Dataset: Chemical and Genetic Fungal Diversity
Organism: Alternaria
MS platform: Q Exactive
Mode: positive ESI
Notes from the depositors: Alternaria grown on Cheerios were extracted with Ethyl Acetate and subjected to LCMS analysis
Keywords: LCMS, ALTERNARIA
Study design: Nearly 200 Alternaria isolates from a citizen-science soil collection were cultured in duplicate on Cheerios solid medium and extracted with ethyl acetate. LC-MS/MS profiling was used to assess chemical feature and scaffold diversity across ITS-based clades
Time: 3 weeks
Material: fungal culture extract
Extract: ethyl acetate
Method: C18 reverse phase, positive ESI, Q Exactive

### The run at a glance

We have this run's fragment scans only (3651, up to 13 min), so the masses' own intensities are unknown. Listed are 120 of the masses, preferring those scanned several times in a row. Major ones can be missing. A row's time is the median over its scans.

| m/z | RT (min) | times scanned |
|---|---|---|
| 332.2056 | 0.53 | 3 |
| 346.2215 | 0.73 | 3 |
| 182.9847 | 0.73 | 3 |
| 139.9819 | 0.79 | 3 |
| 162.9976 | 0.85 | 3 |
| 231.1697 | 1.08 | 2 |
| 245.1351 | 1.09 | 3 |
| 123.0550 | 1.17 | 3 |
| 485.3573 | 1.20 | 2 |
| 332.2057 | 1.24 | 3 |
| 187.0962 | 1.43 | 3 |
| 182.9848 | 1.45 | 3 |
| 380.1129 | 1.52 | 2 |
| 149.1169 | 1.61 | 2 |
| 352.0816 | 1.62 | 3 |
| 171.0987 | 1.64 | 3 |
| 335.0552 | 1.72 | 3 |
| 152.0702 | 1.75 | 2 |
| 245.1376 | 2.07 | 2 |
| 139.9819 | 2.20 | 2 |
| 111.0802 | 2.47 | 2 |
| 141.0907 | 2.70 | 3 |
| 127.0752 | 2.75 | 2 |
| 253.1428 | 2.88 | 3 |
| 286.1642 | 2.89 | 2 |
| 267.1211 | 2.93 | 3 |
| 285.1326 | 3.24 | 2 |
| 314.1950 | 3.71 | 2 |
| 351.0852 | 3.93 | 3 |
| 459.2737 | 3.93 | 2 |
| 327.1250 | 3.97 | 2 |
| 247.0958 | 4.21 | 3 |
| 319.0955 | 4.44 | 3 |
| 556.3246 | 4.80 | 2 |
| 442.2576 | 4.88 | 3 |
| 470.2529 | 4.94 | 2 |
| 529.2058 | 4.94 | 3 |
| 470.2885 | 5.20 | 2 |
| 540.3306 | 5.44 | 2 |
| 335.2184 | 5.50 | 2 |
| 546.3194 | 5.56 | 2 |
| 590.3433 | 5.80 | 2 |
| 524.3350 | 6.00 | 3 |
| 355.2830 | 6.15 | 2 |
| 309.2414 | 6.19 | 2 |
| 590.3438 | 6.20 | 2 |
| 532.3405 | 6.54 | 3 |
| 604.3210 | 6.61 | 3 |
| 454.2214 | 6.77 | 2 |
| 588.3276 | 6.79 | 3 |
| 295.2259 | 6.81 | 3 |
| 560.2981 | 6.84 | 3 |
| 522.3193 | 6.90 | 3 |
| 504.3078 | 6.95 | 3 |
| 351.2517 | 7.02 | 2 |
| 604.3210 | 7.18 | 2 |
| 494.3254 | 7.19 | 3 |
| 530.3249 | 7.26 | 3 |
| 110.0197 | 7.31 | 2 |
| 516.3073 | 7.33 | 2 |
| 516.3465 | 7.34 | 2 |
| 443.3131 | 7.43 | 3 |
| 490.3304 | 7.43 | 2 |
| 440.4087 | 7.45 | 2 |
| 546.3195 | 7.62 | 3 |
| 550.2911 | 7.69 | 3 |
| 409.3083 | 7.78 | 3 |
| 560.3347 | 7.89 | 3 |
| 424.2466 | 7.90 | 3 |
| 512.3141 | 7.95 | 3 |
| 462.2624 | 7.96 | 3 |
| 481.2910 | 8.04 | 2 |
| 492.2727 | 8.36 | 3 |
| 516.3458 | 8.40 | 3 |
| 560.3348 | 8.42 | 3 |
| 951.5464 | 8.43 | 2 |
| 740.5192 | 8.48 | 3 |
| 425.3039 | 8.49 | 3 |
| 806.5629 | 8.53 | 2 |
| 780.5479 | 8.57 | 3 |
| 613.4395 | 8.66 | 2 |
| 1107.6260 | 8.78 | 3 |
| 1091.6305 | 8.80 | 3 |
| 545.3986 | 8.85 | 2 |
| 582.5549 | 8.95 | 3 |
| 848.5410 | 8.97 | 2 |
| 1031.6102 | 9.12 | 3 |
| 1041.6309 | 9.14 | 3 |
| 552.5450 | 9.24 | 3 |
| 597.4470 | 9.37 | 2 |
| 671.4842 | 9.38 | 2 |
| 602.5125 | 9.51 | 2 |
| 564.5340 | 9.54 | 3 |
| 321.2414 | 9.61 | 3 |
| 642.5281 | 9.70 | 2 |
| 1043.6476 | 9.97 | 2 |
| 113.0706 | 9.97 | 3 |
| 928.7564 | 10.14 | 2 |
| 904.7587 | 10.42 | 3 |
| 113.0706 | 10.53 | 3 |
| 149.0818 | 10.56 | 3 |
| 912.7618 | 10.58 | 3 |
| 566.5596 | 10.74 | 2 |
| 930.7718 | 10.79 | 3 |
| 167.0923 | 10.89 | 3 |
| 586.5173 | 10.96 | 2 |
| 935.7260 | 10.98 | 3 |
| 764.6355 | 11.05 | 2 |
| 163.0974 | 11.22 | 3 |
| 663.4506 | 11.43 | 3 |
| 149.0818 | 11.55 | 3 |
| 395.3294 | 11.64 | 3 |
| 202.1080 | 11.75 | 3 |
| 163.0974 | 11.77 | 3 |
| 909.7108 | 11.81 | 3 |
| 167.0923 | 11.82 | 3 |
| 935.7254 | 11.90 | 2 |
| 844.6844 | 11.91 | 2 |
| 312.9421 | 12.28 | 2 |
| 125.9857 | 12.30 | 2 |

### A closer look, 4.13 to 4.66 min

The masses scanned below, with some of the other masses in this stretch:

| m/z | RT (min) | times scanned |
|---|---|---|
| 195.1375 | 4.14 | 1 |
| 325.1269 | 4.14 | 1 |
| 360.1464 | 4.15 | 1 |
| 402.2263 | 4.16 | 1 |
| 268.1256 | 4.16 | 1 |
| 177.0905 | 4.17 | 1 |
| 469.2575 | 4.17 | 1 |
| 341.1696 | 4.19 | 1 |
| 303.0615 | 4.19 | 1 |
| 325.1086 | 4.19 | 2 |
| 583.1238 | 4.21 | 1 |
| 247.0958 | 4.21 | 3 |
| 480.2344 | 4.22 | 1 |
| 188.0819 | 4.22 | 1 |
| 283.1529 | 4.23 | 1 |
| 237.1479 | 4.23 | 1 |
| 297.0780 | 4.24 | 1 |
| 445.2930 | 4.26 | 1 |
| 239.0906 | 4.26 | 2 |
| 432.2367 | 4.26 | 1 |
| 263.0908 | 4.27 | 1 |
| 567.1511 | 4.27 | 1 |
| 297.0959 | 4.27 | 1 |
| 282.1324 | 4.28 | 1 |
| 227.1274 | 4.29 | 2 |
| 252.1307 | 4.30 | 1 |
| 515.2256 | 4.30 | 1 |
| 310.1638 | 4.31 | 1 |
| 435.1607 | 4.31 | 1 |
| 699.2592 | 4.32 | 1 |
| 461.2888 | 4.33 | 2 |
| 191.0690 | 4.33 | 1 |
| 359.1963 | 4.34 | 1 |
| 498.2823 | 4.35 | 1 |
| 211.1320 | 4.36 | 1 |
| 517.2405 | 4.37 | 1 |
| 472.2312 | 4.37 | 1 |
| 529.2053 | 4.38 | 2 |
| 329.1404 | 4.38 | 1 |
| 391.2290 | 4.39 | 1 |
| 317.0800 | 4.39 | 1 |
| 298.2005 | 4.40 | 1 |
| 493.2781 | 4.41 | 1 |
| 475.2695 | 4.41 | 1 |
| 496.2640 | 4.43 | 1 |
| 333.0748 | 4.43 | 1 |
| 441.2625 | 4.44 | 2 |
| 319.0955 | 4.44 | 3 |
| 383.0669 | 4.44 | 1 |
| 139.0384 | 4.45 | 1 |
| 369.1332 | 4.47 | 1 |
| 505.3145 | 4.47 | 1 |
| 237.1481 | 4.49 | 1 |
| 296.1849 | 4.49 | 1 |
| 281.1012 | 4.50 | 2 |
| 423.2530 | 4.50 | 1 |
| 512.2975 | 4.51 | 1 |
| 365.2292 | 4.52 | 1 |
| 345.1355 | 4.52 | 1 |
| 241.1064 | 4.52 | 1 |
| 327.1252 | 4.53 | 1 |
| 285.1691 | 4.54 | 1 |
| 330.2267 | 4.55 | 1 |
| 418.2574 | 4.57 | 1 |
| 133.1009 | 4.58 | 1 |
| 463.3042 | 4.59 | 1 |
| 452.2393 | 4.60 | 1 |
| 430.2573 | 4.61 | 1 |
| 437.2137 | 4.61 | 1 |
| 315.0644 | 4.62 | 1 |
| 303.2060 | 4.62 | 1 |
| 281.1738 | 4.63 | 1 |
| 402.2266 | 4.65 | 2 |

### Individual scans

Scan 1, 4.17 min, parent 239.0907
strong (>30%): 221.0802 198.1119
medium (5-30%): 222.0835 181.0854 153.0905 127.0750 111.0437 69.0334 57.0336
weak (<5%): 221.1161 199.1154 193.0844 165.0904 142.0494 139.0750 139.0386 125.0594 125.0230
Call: Likely formula C12H14O5 ([M+H]+, ion C12H15O5+). Confidence 0.97.
Chance of each structure for C12H14O5 [M+H]+:
Radicinol, CC=Cc1cc2c(c(=O)o1)C(O)C(O)C(C)O2 (20%)
CC=Cc1cc2c(c(=O)o1)C(O)C(C(C)O)O2 (13%)
other (67%)
Peak assignments:
57.0336 = C3H5O+
69.0334 = C4H5O+
111.0437 = C6H7O2+
127.0750 = C7H11O2+
139.0386 = C7H7O3+
139.0750 = C8H11O2+
153.0905 = C9H13O2+
165.0904 = C10H13O2+
181.0854 = C10H13O3+
193.0844 = C11H13O3+
221.0802 = C12H13O4+

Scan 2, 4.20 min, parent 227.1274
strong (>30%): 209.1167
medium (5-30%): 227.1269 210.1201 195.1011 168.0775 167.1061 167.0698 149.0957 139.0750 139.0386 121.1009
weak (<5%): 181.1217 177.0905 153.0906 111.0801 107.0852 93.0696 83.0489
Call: Likely formula C12H18O4 ([M+H]+, ion C12H19O4+). Confidence 1.00.
Chance of each structure for C12H18O4 [M+H]+:
Scopupyrone, COc1cc(C(C)CC(C)O)oc(=O)c1C (31%)
other (69%)
Peak assignments:
83.0489 = C5H7O+
139.0386 = C7H7O3+
139.0750 = C8H11O2+
149.0957 = C10H13O+
167.0698 = C9H11O3+
167.1061 = C10H15O2+
195.1011 = C11H15O3+
209.1167 = C12H17O3+
227.1269 = C12H19O4+ precursor

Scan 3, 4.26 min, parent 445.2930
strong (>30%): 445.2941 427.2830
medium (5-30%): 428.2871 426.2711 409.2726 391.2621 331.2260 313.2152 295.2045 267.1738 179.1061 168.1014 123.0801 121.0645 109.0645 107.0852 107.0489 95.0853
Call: Composition C27H41O5+; not identified further. Confidence 1.00.
Peak assignments:
95.0853 = C7H11+
107.0489 = C7H7O+
107.0852 = C8H11+
109.0645 = C7H9O+
121.0645 = C8H9O+
123.0801 = C8H11O+
179.1061 = C11H15O2+
267.1738 = C19H23O+
295.2045 = C21H27O+
313.2152 = C21H29O2+
331.2260 = C21H31O3+
391.2621 = C27H35O2+
409.2726 = C27H37O3+
427.2830 = C27H39O4+
445.2941 = C27H41O5+ precursor

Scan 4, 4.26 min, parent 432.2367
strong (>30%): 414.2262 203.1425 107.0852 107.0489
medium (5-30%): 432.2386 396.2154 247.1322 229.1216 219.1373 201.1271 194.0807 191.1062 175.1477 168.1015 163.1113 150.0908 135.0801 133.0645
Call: Likely formula C24H33NO6 ([M+H]+, ion C24H34NO6+). Confidence 0.82.
Peak assignments:
107.0489 = C7H7O+
107.0852 = C8H11+
133.0645 = C9H9O+
135.0801 = C9H11O+
150.0908 = C9H12NO+
163.1113 = C11H15O+
168.1015 = C9H14NO2+
175.1477 = C13H19+
191.1062 = C12H15O2+
194.0807 = C10H12NO3+
201.1271 = C14H17O+
203.1425 = C14H19O+
219.1373 = C14H19O2+
229.1216 = C15H17O2+
247.1322 = C15H19O3+
396.2154 = C24H30NO4+
414.2262 = C24H32NO5+
432.2386 = C24H34NO6+ precursor

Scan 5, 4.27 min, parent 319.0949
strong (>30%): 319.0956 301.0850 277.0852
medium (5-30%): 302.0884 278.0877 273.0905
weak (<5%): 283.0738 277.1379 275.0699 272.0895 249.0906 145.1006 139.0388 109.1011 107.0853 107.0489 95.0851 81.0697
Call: Likely formula C20H14O4 ([M+H]+, ion C20H15O4+). Confidence 0.79.
Peak assignments:
273.0905 = C19H13O2+
277.0852 = C18H13O3+
301.0850 = C20H13O3+
319.0956 = C20H15O4+ precursor

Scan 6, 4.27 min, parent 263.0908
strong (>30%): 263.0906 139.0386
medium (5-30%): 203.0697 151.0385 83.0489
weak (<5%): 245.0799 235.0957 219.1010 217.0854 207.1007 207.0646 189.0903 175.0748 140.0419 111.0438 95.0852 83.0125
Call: Composition C14H15O5+; not identified further. Confidence 1.00.
Peak assignments:
83.0125 = C4H3O2+
83.0489 = C5H7O+
111.0438 = C6H7O2+
139.0386 = C7H7O3+
151.0385 = C8H7O3+
175.0748 = C11H11O2+
203.0697 = C12H11O3+
207.0646 = C11H11O4+
235.0957 = C13H15O4+
245.0799 = C14H13O4+
263.0906 = C14H15O5+ precursor

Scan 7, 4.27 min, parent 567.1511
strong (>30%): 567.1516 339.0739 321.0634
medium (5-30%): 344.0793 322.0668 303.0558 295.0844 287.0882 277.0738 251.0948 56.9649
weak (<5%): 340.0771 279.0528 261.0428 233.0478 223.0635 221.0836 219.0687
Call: Formula candidates: C26H33O10P2+ 0.09. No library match.

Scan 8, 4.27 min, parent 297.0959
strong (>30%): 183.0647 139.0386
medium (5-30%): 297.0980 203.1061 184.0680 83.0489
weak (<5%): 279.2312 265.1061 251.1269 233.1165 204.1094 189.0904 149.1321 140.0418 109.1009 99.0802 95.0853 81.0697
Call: Formula only (level 4): ion C14H17O7+; adduct uncertain.
Peak assignments:
81.0697 = C6H9+
83.0489 = C5H7O+
139.0386 = C7H7O3+
183.0647 = C9H11O4+
297.0980 = C14H17O7+ precursor

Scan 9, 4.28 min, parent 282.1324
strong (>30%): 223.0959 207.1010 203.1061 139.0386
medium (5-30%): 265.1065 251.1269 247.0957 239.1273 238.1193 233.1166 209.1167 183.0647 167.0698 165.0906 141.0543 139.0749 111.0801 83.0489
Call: Likely formula C14H16O5 ([M+NH4]+, ion C14H20NO5+). Confidence 0.94.
Peak assignments:
83.0489 = C5H7O+
111.0801 = C7H11O+
139.0386 = C7H7O3+
139.0749 = C8H11O2+
141.0543 = C7H9O3+
165.0906 = C10H13O2+
167.0698 = C9H11O3+
183.0647 = C9H11O4+
203.1061 = C13H15O2+
207.1010 = C12H15O3+
209.1167 = C12H17O3+
223.0959 = C12H15O4+
238.1193 = C13H18O4+•
239.1273 = C13H19O4+
247.0957 = C14H15O4+
265.1065 = C14H17O5+

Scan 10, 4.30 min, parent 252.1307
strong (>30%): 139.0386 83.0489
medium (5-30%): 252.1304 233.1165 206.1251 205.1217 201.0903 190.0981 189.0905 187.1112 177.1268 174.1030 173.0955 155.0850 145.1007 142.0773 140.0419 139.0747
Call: Fragments with one fitting formula: 83.0489 C5H7O+. No confident formula. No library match.

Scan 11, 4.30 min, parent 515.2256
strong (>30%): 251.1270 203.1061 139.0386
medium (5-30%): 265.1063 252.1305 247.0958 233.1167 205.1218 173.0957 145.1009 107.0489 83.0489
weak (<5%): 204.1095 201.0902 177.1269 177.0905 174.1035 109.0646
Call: Composition C28H35O9+; not identified further. Confidence 0.93.
Peak assignments:
83.0489 = C5H7O+
107.0489 = C7H7O+
109.0646 = C7H9O+
139.0386 = C7H7O3+
145.1009 = C11H13+
173.0957 = C12H13O+
177.0905 = C11H13O2+
203.1061 = C13H15O2+
205.1218 = C13H17O2+
233.1167 = C14H17O3+
247.0958 = C14H15O4+
251.1270 = C14H19O4+
265.1063 = C14H17O5+

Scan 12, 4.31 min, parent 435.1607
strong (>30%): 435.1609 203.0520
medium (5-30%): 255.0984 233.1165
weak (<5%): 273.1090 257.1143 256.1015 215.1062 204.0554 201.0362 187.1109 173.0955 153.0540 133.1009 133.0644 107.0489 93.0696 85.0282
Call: Likely formula C20H28O9 ([M+Na]+, ion C20H28NaO9+). Confidence 0.99.
Peak assignments:
85.0282 = C4H5O2+
93.0696 = C7H9+
107.0489 = C7H7O+
133.0644 = C9H9O+
153.0540 = C8H9O3+
173.0955 = C12H13O+
187.1109 = C13H15O+
201.0362 = C6H10NaO6+
203.0520 = C6H12NaO6+
215.1062 = C14H15O2+
233.1165 = C14H17O3+
255.0984 = C14H16NaO3+
257.1143 = C14H18NaO3+
273.1090 = C14H18NaO4+
435.1609 = C20H28NaO9+ precursor

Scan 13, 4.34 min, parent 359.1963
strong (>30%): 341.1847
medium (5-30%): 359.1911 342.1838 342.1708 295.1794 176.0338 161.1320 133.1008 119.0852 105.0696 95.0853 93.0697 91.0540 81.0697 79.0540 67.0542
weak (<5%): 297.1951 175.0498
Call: Likely formula C20H26N2O4 ([M+H]+, ion C20H27N2O4+). Confidence 0.82.
Peak assignments:
67.0542 = C5H7+
79.0540 = C6H7+
81.0697 = C6H9+
91.0540 = C7H7+
93.0697 = C7H9+
95.0853 = C7H11+
105.0696 = C8H9+
119.0852 = C9H11+
161.1320 = C12H17+
175.0498 = C9H7N2O2+
176.0338 = C9H6NO3+
295.1794 = C19H23N2O+
297.1951 = C19H25N2O+
341.1847 = C20H25N2O3+

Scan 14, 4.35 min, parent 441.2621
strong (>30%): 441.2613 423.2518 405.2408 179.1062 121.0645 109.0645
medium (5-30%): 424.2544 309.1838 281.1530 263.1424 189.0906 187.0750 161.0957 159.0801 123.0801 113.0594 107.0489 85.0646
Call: Composition C27H37O5+; not identified further. Confidence 1.00.
Peak assignments:
85.0646 = C5H9O+
107.0489 = C7H7O+
109.0645 = C7H9O+
113.0594 = C6H9O2+
121.0645 = C8H9O+
123.0801 = C8H11O+
159.0801 = C11H11O+
161.0957 = C11H13O+
179.1062 = C11H15O2+
187.0750 = C12H11O2+
189.0906 = C12H13O2+
263.1424 = C19H19O+
281.1530 = C19H21O2+
309.1838 = C21H25O2+
405.2408 = C27H33O3+
423.2518 = C27H35O4+
441.2613 = C27H37O5+ precursor

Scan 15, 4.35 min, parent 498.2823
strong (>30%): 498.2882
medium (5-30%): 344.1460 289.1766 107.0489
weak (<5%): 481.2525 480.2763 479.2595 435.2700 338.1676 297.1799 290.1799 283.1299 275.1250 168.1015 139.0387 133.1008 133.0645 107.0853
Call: Fragments with one fitting formula: 139.0387 C7H7O3+, 107.0853 C8H11+, 107.0489 C7H7O+. No confident formula. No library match.

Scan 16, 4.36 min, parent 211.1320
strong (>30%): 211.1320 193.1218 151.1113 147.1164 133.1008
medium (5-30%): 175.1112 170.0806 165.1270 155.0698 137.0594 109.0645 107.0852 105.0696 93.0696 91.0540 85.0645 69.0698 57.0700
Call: C12H18O3, seen as [M+H]+. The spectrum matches Jasmonic acid, CCC=CCC1C(=O)CCC1CC(=O)O (MSI level 2).
Peak assignments:
57.0700 = C4H9+ from *C=CCC
69.0698 = C5H9+ from *CC=CCC
85.0645 = C5H9O+
91.0540 = C7H7+
93.0696 = C7H9+
105.0696 = C8H9+
107.0852 = C8H11+
109.0645 = C7H9O+
137.0594 = C8H9O2+
151.1113 = C10H15O+ from *C1CCC(=O)C1CC=CCC
155.0698 = C8H11O3+ from *CC1C(=O)CCC1CC(=O)O
165.1270 = C11H17O+
175.1112 = C12H15O+
193.1218 = C12H17O2+
211.1320 = C12H19O3+ precursor

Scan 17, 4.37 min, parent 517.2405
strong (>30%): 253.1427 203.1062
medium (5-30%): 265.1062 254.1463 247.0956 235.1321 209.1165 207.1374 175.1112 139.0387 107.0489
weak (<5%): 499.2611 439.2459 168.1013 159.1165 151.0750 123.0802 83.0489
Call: Fragments with one fitting formula: 139.0387 C7H7O3+, 107.0489 C7H7O+. Formula candidates: C28H37O9+ 0.38. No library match.

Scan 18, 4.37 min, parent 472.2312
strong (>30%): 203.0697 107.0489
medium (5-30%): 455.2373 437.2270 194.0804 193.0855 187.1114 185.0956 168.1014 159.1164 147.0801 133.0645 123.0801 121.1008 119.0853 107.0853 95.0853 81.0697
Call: Composition C26H34NO7+; not identified further. Confidence 0.91.
Peak assignments:
81.0697 = C6H9+
95.0853 = C7H11+
107.0489 = C7H7O+
107.0853 = C8H11+
119.0853 = C9H11+
123.0801 = C8H11O+
133.0645 = C9H9O+
147.0801 = C10H11O+
159.1164 = C12H15+
168.1014 = C9H14NO2+
185.0956 = C13H13O+
187.1114 = C13H15O+
193.0855 = C11H13O3+
194.0804 = C10H12NO3+
203.0697 = C12H11O3+

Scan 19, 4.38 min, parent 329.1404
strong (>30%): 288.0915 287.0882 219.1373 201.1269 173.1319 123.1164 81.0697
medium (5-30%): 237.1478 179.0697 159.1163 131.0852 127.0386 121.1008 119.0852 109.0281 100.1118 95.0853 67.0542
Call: Fragments with one fitting formula: 173.1319 C13H17+, 159.1163 C12H15+, 131.0852 C10H11+, 127.0386 C6H7O3+, 123.1164 C9H15+, 119.0852 C9H11+, 109.0281 C6H5O2+, 100.1118 C6H14N+, 95.0853 C7H11+, 81.0697 C6H9+, 67.0542 C5H7+. No confident formula. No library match.

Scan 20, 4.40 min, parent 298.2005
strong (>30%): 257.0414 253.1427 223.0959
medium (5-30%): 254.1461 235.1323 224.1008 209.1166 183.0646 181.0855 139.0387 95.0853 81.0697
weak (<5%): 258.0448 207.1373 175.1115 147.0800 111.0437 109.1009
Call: Likely formula C16H24O4 ([M+NH4]+, ion C16H28NO4+). Confidence 0.94.
Peak assignments:
81.0697 = C6H9+
95.0853 = C7H11+
109.1009 = C8H13+
111.0437 = C6H7O2+
139.0387 = C7H7O3+
147.0800 = C10H11O+
181.0855 = C10H13O3+
183.0646 = C9H11O4+
207.1373 = C13H19O2+
209.1166 = C12H17O3+
235.1323 = C14H19O3+
253.1427 = C14H21O4+

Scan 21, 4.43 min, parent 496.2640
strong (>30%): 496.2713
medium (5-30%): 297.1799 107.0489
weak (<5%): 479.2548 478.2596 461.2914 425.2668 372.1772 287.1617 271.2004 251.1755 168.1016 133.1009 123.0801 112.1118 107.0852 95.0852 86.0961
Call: Fragments with one fitting formula: 168.1016 C9H14NO2+, 123.0801 C8H11O+, 112.1118 C7H14N+, 107.0852 C8H11+, 107.0489 C7H7O+, 95.0852 C7H11+, 86.0961 C5H12N+. Often a marker: 86.0961 (leucine or isoleucine immonium); isomers are possible. No confident formula. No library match.

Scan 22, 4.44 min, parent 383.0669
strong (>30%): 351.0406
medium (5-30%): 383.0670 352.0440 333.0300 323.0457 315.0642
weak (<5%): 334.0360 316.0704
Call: Likely formula C21H15ClO5 ([M+H]+, ion C21H16ClO5+). Confidence 0.93.
Peak assignments:
315.0642 = C20H11O4+
323.0457 = C19H12ClO3+
333.0300 = C20H10ClO3+
351.0406 = C20H12ClO4+
383.0670 = C21H16ClO5+ precursor

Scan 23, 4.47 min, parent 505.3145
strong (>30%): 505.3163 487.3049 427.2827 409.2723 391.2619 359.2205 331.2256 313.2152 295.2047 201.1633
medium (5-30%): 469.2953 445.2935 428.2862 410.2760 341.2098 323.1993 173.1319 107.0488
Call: Likely formula C29H44O7 ([M+H]+, ion C29H45O7+). Confidence 0.85.
Peak assignments:
107.0488 = C7H7O+
173.1319 = C13H17+
201.1633 = C15H21+
295.2047 = C21H27O+
313.2152 = C21H29O2+
331.2256 = C21H31O3+
341.2098 = C22H29O3+
359.2205 = C22H31O4+
391.2619 = C27H35O2+
409.2723 = C27H37O3+
427.2827 = C27H39O4+
445.2935 = C27H41O5+
469.2953 = C29H41O5+
487.3049 = C29H43O6+
505.3163 = C29H45O7+ precursor

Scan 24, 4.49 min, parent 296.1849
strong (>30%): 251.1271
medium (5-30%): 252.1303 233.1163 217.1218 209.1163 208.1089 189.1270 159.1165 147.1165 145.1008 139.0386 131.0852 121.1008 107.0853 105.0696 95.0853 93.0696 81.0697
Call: Composition C16H26NO4+; not identified further. Confidence 0.97.
Peak assignments:
81.0697 = C6H9+
93.0696 = C7H9+
95.0853 = C7H11+
105.0696 = C8H9+
107.0853 = C8H11+
131.0852 = C10H11+
139.0386 = C7H7O3+
145.1008 = C11H13+
159.1165 = C12H15+
189.1270 = C13H17O+
208.1089 = C12H16O3+•
209.1163 = C12H17O3+
217.1218 = C14H17O2+
233.1163 = C14H17O3+
251.1271 = C14H19O4+

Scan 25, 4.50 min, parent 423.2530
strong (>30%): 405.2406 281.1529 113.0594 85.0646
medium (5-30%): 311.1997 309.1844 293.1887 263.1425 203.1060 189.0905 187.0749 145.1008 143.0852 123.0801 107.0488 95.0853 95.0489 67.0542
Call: Formula candidates: C27H35O4+ 0.72. If C27H35O4+: fragment formulas: 405.2406 C27H33O3+, 311.1997 C21H27O2+, 309.1844 C21H25O2+, 293.1887 C21H25O+, 281.1529 C19H21O2+, 263.1425 C19H19O+, 203.1060 C13H15O2+, 189.0905 C12H13O2+, 187.0749 C12H11O2+, 145.1008 C11H13+, 143.0852 C11H11+, 123.0801 C8H11O+, 113.0594 C6H9O2+, 107.0488 C7H7O+, 95.0853 C7H11+, 95.0489 C6H7O+, 85.0646 C5H9O+, 67.0542 C5H7+. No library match.

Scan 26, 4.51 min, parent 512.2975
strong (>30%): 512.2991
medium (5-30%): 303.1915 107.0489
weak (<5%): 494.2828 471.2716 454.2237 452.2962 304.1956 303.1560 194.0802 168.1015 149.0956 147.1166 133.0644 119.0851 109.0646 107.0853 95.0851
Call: Fragments with one fitting formula: 149.0956 C10H13O+, 119.0851 C9H11+, 109.0646 C7H9O+, 107.0853 C8H11+, 107.0489 C7H7O+, 95.0851 C7H11+. No confident formula. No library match.

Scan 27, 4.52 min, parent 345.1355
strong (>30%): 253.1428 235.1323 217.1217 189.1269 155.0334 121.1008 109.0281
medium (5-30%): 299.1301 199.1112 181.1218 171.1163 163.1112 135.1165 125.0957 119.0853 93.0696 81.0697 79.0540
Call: Ion formula probably C16H25O6S+. This ion alone may not settle the call. Confidence 0.74.
Peak assignments:
79.0540 = C6H7+
81.0697 = C6H9+
93.0696 = C7H9+
109.0281 = C6H5O2+
119.0853 = C9H11+
125.0957 = C8H13O+
135.1165 = C10H15+
155.0334 = C7H7O4+
163.1112 = C11H15O+
171.1163 = C13H15+
181.1218 = C11H17O2+
189.1269 = C13H17O+
199.1112 = C14H15O+
217.1217 = C14H17O2+
235.1323 = C14H19O3+
253.1428 = C14H21O4+
299.1301 = C15H23O4S+

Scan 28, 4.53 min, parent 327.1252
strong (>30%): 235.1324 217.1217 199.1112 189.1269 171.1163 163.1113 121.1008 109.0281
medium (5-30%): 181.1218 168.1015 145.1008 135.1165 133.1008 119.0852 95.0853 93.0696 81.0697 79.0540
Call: Ion formula probably C16H23O5S+. Confidence 0.78.
Peak assignments:
79.0540 = C6H7+
81.0697 = C6H9+
93.0696 = C7H9+
95.0853 = C7H11+
109.0281 = C6H5O2+
119.0852 = C9H11+
135.1165 = C10H15+
145.1008 = C11H13+
163.1113 = C11H15O+
171.1163 = C13H15+
181.1218 = C11H17O2+
189.1269 = C13H17O+
199.1112 = C14H15O+
217.1217 = C14H17O2+
235.1324 = C14H19O3+

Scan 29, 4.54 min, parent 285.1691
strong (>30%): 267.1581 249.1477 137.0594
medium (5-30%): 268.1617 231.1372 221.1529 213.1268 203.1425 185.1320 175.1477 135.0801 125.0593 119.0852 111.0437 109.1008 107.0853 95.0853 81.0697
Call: Composition C15H25O5+; not identified further. Confidence 1.00.
Peak assignments:
81.0697 = C6H9+
95.0853 = C7H11+
107.0853 = C8H11+
109.1008 = C8H13+
111.0437 = C6H7O2+
119.0852 = C9H11+
125.0593 = C7H9O2+
135.0801 = C9H11O+
137.0594 = C8H9O2+
175.1477 = C13H19+
185.1320 = C14H17+
203.1425 = C14H19O+
213.1268 = C15H17O+
221.1529 = C14H21O2+
231.1372 = C15H19O2+
249.1477 = C15H21O3+
267.1581 = C15H23O4+

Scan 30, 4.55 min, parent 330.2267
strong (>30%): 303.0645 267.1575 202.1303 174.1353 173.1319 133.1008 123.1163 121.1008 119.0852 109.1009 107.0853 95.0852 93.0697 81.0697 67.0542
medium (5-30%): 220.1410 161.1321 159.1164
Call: Likely formula C17H31NO5 ([M+H]+, ion C17H32NO5+). This scan alone may not settle the call. Confidence 0.89.
Peak assignments:
67.0542 = C5H7+
81.0697 = C6H9+
93.0697 = C7H9+
95.0852 = C7H11+
107.0853 = C8H11+
109.1009 = C8H13+
119.0852 = C9H11+
123.1163 = C9H15+
159.1164 = C12H15+
161.1321 = C12H17+
173.1319 = C13H17+
267.1575 = C15H23O4+

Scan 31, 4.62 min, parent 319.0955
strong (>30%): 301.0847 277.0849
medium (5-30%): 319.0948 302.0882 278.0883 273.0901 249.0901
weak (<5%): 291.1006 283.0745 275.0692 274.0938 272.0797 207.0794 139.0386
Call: Composition C20H15O4+; not identified further. Confidence 1.00.
Peak assignments:
249.0901 = C17H13O2+
273.0901 = C19H13O2+
275.0692 = C18H11O3+
277.0849 = C18H13O3+
283.0745 = C20H11O2+
301.0847 = C20H13O3+
319.0948 = C20H15O4+ precursor

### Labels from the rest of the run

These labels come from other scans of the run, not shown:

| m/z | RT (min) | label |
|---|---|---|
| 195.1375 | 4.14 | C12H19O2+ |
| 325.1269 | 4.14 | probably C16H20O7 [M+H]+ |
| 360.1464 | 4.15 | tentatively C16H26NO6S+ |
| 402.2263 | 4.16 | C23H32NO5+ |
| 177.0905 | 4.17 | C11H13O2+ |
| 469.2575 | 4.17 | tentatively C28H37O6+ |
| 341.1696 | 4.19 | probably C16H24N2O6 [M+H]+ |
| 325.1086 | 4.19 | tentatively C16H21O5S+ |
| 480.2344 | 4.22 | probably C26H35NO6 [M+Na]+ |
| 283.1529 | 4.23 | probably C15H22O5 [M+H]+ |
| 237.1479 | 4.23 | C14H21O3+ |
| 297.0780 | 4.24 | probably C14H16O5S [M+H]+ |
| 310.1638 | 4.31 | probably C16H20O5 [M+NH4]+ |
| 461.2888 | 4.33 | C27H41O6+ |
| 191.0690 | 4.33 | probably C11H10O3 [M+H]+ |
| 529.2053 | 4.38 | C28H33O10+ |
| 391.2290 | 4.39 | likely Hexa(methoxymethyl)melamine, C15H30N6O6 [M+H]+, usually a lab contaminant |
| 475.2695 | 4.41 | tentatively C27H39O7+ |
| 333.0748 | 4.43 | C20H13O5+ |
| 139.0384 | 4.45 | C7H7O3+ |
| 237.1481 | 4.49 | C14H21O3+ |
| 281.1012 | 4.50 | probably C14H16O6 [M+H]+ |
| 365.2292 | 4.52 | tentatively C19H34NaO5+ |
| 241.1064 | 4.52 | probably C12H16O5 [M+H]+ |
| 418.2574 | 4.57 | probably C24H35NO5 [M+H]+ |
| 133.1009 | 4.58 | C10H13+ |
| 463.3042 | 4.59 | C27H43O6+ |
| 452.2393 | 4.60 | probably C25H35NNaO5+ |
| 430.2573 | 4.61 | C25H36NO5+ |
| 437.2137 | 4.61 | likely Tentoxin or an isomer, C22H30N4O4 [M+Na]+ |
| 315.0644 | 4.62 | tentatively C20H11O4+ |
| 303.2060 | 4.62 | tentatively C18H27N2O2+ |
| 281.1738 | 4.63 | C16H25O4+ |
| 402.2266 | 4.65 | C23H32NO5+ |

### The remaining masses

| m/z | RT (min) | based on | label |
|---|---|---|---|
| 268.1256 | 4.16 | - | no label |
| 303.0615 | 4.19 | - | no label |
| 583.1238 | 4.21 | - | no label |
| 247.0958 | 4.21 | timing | probably [M+H-H2O]+ of the molecule that gives 282.1324 (C14H16O5) |
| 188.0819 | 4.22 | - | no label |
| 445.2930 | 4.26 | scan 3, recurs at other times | C27H41O5+ (perhaps background, or a peak's tail) |
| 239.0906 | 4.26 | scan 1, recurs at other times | probably C12H14O5 [M+H]+ (perhaps background, or a peak's tail) |
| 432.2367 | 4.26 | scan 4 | probably C24H33NO6 [M+H]+ |
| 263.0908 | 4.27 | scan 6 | C14H15O5+ |
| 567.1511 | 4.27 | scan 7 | no label |
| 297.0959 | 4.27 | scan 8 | C14H17O7+ |
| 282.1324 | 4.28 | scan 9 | probably C14H16O5 [M+NH4]+ |
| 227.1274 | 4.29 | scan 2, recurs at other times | probably C12H18O4 [M+H]+ (perhaps background, or a peak's tail) |
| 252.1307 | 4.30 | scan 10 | no label |
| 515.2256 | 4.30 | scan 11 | C28H35O9+ |
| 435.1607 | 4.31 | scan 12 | probably C20H28O9 [M+Na]+ |
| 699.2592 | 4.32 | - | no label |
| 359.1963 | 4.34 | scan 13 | probably C20H26N2O4 [M+H]+ |
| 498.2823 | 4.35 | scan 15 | no label |
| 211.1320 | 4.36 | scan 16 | putatively Jasmonic acid, C12H18O3 [M+H]+ |
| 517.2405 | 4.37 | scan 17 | no label |
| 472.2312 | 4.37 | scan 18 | C26H34NO7+ |
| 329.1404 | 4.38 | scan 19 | no label |
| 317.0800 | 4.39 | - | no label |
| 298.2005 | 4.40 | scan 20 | probably C16H24O4 [M+NH4]+ |
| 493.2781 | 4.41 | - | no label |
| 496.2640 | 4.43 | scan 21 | no label |
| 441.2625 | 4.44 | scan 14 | C27H37O5+ |
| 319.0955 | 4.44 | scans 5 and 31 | probably C20H14O4 [M+H]+ |
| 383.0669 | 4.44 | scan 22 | probably C21H15ClO5 [M+H]+ |
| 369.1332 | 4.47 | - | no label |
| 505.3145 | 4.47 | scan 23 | probably C29H44O7 [M+H]+ |
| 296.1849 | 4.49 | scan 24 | C16H26NO4+ |
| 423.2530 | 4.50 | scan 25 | no label |
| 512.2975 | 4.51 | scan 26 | no label |
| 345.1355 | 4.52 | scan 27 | tentatively C16H25O6S+ |
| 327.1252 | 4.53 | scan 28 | tentatively C16H23O5S+ |
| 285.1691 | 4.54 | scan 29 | C15H25O5+ |
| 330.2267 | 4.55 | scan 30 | probably C17H31NO5 [M+H]+ |

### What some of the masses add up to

- At 4.28 min, 2 masses probably come from one molecule, C14H16O5: 282.1324 [M+NH4]+ and 247.0958 [M+H-H2O]+.